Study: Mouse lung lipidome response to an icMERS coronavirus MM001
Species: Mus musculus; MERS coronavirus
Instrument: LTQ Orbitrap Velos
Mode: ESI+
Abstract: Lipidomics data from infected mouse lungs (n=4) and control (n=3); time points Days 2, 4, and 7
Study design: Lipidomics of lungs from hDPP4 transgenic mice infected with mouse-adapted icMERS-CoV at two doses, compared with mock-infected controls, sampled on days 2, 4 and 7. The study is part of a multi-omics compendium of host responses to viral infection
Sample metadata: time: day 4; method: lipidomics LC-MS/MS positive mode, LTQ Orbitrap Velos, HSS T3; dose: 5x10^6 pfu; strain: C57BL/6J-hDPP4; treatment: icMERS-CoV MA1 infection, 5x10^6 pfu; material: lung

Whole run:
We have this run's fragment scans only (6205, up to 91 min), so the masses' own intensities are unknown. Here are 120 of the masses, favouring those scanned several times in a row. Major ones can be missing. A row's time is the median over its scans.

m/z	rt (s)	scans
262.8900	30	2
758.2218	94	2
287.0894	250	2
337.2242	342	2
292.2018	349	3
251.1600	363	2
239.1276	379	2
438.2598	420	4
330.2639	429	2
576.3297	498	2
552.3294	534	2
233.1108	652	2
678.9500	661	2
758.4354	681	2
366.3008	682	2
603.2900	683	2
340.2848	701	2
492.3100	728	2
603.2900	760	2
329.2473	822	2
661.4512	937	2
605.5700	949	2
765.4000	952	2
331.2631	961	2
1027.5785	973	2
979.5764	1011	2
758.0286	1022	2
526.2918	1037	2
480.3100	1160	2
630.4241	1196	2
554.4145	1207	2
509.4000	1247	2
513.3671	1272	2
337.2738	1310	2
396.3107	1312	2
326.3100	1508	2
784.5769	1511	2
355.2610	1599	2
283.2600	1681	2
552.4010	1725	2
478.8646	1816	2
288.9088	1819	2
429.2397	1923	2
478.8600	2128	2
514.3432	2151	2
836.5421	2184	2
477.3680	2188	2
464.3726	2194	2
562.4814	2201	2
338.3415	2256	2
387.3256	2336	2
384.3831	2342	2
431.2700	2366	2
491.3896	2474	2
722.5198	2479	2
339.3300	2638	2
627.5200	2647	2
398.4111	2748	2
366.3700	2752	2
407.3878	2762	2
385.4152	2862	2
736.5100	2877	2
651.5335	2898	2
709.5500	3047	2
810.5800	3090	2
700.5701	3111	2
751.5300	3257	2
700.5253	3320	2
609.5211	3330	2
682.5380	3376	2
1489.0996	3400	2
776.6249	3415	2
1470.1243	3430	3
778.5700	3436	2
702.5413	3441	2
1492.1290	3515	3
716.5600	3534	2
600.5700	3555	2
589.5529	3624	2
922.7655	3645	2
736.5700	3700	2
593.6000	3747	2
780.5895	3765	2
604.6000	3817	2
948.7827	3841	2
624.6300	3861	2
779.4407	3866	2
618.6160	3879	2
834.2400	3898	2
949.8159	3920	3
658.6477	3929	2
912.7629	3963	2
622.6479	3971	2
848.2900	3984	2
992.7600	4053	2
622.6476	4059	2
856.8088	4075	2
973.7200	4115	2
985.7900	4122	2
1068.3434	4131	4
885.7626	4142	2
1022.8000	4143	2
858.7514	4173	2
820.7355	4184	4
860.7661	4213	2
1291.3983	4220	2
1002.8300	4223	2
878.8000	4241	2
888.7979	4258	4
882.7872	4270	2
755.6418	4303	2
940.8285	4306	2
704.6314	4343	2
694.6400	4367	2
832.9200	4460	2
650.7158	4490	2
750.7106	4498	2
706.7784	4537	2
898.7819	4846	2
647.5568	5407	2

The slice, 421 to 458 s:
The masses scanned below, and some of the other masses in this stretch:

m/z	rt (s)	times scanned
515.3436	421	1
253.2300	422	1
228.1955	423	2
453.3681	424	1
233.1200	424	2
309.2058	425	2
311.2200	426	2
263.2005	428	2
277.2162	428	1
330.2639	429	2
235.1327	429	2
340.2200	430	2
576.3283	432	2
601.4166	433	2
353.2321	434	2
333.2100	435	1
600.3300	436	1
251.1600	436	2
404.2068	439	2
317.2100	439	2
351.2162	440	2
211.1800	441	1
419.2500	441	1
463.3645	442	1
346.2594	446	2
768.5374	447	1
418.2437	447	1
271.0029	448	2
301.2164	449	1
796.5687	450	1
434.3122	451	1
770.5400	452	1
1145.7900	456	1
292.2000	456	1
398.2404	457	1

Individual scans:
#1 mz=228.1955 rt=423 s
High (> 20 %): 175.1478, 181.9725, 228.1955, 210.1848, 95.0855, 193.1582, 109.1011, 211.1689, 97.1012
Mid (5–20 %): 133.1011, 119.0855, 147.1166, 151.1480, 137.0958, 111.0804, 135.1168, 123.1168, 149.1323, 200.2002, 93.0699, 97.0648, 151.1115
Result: Assigned product ions: 210.1848 C13H24NO+, 175.1478 C13H19+. Ion C13H26NO2+, likely [M+H]+ of C13H25NO2; structure open. (p = 0.96). Class: Fatty Acyls.
Candidates for C13H25NO2 [M+H]+, with the chance of each: 13-aminotridec-8-enoic acid, NCCCCC=CCCCCCCC(=O)O (0.32); something else (0.68)

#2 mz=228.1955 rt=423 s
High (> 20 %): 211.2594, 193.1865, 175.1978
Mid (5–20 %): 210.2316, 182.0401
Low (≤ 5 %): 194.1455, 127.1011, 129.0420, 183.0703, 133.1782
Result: Best ion formula, uncertain: C13H26NO2+. Some main peaks are unassigned, so the spectrum may be mixed.

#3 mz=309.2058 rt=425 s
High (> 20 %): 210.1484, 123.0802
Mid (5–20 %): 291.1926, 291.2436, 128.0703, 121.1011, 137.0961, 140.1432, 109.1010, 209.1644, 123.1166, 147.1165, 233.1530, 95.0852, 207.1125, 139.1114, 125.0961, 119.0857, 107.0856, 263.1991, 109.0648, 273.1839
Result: Fragments: 137.0961 C9H13O+, 123.0802 C8H11O+, 121.1011 C9H13+, 109.1010 C8H13+. Best ion formula, uncertain: C18H29O4+.

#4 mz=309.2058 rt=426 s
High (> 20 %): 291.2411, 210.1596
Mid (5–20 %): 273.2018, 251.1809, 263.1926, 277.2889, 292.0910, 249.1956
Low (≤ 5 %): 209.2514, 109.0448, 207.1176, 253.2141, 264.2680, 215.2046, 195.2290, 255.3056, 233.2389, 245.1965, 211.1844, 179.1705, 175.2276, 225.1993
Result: Best ion formula, uncertain: C18H29O4+. A better scan would help confirm this. Some main peaks are unassigned, so the spectrum may be mixed.

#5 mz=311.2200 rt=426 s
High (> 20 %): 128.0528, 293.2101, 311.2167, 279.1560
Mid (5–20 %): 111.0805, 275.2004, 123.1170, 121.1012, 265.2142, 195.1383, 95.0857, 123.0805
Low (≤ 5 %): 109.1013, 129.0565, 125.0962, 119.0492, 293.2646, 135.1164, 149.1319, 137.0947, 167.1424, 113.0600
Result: Mass differences fit H2O to 293.2101, 2 H2O to 275.2004. Fragment formulas: 293.2101 C18H29O3+, 275.2004 C18H27O2+, 111.0805 C7H11O+. Best ion formula, uncertain: C18H31O4+.

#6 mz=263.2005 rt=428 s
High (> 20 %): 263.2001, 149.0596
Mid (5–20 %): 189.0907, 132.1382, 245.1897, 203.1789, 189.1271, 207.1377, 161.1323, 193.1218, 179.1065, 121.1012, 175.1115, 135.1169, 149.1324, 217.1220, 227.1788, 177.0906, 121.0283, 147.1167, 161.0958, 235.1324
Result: Mass differences fit H2O to 245.1897, C4H8 to 207.1377, C2H4O2 to 203.1789. Peaks explained: 245.1897 C17H25O+, 149.0596 C9H9O2+. Tentatively the lipid FA 17:4 (C17H26O2, [M+H]+). (p = 0.69)

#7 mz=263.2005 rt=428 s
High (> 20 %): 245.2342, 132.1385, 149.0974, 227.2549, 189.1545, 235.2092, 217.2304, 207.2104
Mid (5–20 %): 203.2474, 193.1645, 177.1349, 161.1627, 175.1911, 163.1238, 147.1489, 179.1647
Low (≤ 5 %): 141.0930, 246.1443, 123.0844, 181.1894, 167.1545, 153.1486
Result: Composition C17H27O2+; not identified further. A better scan would help confirm this. Some main peaks are unassigned, so the spectrum may be mixed.

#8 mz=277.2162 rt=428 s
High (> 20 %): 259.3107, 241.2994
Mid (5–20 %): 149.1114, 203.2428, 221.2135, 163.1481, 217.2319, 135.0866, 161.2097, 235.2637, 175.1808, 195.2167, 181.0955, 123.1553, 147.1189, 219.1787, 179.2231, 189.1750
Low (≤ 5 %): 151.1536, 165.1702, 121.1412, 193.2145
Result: Best ion formula, uncertain: C18H29O2+. May be an in-source fragment. Some main peaks are unassigned, so the spectrum may be mixed.

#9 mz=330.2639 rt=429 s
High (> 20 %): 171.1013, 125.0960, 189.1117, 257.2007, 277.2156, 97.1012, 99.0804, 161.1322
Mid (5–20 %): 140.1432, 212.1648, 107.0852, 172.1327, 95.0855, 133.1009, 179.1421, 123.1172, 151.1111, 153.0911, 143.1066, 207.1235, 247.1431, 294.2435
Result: Fragments: 189.1117 C9H17O4+, 171.1013 C9H15O3+, 125.0960 C8H13O+. Ion C18H36NO4+, likely [M+H]+ of C18H35NO4; structure open. (p = 0.75) Class: Fatty Acyls.

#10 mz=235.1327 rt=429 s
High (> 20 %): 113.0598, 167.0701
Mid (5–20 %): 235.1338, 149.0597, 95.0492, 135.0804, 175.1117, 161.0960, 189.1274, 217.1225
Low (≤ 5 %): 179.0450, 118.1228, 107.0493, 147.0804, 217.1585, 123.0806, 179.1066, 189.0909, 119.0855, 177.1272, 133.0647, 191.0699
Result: Peaks explained: 175.1117 C12H15O+, 167.0701 C9H11O3+, 149.0597 C9H9O2+, 135.0804 C9H11O+, 113.0598 C6H9O2+, 95.0492 C6H7O+. Composition C14H19O3+; not identified further. (p = 0.99)

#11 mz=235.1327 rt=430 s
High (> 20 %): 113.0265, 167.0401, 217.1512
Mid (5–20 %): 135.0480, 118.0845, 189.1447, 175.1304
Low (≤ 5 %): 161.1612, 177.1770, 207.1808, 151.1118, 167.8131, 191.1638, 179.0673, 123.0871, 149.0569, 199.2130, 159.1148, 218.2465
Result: Composition C14H19O3+; not identified further. A better scan would help confirm this. Some main peaks are unassigned, so the spectrum may be mixed.

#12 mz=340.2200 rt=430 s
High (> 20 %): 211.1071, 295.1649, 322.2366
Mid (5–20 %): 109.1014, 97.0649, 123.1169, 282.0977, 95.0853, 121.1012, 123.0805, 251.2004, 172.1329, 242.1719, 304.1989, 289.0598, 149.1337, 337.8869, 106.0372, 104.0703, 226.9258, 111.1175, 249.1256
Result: Fragments with one fitting formula: 123.1169 C9H15+, 121.1012 C9H13+, 109.1014 C8H13+, 104.0703 C4H10NO2+, 95.0853 C7H11+. No confident formula. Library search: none.

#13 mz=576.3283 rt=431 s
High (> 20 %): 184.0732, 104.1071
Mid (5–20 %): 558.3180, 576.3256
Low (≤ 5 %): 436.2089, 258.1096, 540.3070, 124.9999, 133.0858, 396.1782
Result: Mass differences fit H2O to 558.3180. Fragment formulas: 558.3180 C28H49NO8P+, 184.0732 C5H15NO4P+, 104.1071 C5H14NO+. Ion C28H51NO9P+, likely [M+H]+ of C28H50NO9P; structure open. (p = 0.94) Class: Glycerophospholipids.

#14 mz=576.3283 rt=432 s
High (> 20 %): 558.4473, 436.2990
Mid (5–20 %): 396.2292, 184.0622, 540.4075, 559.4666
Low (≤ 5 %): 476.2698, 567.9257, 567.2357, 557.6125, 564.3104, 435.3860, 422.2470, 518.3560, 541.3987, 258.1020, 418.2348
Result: Composition C28H51NO9P+; not identified further. A better scan would help confirm this. Some main peaks are unassigned, so the spectrum may be mixed.

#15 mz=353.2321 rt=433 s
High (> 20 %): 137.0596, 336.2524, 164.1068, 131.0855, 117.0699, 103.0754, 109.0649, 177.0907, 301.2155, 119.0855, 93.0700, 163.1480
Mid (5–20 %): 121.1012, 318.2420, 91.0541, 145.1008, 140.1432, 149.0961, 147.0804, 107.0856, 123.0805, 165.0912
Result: Peaks explained: 177.0907 C11H13O2+, 137.0596 C8H9O2+, 131.0855 C10H11+, 117.0699 C9H9+, 109.0649 C7H9O+, 103.0754 C5H11O2+. Ion C20H33O5+, likely [M+H]+ of C20H32O5; structure open. (p = 0.84)

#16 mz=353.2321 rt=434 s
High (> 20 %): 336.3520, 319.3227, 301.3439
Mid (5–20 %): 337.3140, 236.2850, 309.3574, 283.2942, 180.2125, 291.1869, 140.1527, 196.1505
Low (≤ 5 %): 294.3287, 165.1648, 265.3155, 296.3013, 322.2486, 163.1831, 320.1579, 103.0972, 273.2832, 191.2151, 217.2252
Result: Best ion formula, uncertain: C20H33O5+. A better scan would help confirm this. Some main peaks are unassigned, so the spectrum may be mixed.

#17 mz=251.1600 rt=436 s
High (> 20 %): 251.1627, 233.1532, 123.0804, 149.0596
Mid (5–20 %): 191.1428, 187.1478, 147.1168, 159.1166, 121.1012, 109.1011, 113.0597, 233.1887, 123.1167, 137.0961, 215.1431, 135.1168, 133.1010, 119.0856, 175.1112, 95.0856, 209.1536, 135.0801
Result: Fragments with one fitting formula: 123.1167 C9H15+, 109.1011 C8H13+, 95.0856 C7H11+. No confident formula. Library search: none.

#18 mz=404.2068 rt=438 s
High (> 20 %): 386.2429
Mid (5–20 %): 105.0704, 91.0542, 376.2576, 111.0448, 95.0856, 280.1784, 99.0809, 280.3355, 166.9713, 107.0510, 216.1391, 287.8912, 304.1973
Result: Fragments with one fitting formula: 111.0448 C6H7O2+, 105.0704 C8H9+, 95.0856 C7H11+, 91.0542 C7H7+. No confident formula. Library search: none.

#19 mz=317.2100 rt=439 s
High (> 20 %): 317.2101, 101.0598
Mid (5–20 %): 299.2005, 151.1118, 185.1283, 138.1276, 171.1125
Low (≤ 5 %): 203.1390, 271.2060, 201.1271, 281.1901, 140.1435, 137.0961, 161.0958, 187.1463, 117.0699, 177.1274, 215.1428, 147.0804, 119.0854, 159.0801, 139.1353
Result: Assigned ions: 299.2005 C20H27O2+, 151.1118 C10H15O+, 101.0598 C5H9O2+. Composition C20H29O3+; not identified further. (p = 0.99)

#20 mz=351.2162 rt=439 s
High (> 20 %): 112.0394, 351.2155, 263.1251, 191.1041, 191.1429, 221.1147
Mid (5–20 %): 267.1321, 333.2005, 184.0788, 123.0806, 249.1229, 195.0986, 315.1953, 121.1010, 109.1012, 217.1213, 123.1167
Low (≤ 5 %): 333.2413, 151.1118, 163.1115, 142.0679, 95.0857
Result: Fragment formulas: 315.1953 C20H27O3+, 217.1213 C14H17O2+, 191.1429 C13H19O+, 123.0806 C8H11O+, 121.1010 C9H13+, 109.1012 C8H13+. Best ion formula, uncertain: C20H31O5+. Some main peaks are unassigned, so the spectrum may be mixed.

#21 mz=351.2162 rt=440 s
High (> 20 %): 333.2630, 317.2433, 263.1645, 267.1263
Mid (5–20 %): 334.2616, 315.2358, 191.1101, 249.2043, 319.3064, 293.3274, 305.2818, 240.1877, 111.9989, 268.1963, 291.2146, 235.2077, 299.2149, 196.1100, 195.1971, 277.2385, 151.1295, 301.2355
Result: Best ion formula, uncertain: C20H31O5+. A better scan would help confirm this. Some main peaks are unassigned, so the spectrum may be mixed.

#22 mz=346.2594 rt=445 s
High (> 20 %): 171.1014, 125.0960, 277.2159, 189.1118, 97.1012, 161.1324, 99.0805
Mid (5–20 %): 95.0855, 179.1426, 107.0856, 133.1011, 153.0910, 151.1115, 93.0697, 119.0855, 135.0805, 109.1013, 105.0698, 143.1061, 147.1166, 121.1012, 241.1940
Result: Peaks explained: 189.1118 C9H17O4+, 171.1014 C9H15O3+, 125.0960 C8H13O+. Best ion formula, uncertain: C18H36NO5+. (p = 0.70)

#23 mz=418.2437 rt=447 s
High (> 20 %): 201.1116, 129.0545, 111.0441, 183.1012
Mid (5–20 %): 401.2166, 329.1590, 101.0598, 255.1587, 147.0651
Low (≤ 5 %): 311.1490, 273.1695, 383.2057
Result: Peaks explained: 201.1116 C10H17O4+, 129.0545 C6H9O3+, 111.0441 C6H7O2+. Composition C20H36NO8+; not identified further. (p = 1.00)

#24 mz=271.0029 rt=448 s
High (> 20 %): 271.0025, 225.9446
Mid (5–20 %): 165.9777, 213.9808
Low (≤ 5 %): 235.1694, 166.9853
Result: Likely inorganic or metal-containing ion. (p = 0.80)

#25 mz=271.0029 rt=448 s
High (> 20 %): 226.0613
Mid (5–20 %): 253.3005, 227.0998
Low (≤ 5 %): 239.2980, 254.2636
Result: Likely inorganic or metal-containing ion. A better scan would help confirm this. (p = 0.78)

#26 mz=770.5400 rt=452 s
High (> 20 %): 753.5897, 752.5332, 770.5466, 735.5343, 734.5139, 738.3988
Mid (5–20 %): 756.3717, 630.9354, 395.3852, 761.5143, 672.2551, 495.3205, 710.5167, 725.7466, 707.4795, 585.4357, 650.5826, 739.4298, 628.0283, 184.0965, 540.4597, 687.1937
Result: Mass differences fit H2O to 752.5332, C2H4O2 to 710.5167. No confident formula. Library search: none.

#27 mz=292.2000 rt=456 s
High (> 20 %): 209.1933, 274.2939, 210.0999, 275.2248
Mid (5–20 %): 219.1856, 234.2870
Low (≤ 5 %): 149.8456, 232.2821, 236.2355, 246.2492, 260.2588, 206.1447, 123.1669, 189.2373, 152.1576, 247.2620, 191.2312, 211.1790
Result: Best ion formula, uncertain: C16H26N3O2+. A better scan would help confirm this.

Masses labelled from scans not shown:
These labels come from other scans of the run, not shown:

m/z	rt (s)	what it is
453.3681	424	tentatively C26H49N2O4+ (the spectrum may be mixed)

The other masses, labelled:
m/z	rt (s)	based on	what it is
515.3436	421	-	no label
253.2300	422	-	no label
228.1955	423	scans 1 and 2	probably C13H25NO2 [M+H]+
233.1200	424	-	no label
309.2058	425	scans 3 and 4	tentatively C18H29O4+
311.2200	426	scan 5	tentatively C18H31O4+
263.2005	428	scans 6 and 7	tentatively FA 17:4, C17H26O2 [M+H]+
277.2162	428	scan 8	tentatively C18H29O2+ (the spectrum may be mixed)
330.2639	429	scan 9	probably C18H35NO4 [M+H]+
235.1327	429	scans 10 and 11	C14H19O3+
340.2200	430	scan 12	no label
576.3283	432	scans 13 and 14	probably C28H50NO9P [M+H]+
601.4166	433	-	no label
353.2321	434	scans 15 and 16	probably C20H32O5 [M+H]+
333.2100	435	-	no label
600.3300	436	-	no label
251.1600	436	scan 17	no label
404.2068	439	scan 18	no label
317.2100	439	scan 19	C20H29O3+
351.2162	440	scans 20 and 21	tentatively C20H31O5+ (the spectrum may be mixed)
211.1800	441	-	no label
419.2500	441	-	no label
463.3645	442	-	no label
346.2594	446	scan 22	tentatively C18H36NO5+
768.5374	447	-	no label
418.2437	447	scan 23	C20H36NO8+
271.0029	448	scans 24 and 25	probably an inorganic or metal-containing ion
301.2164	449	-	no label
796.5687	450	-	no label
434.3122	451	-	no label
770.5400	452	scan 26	no label
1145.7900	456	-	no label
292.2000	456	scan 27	tentatively C16H26N3O2+
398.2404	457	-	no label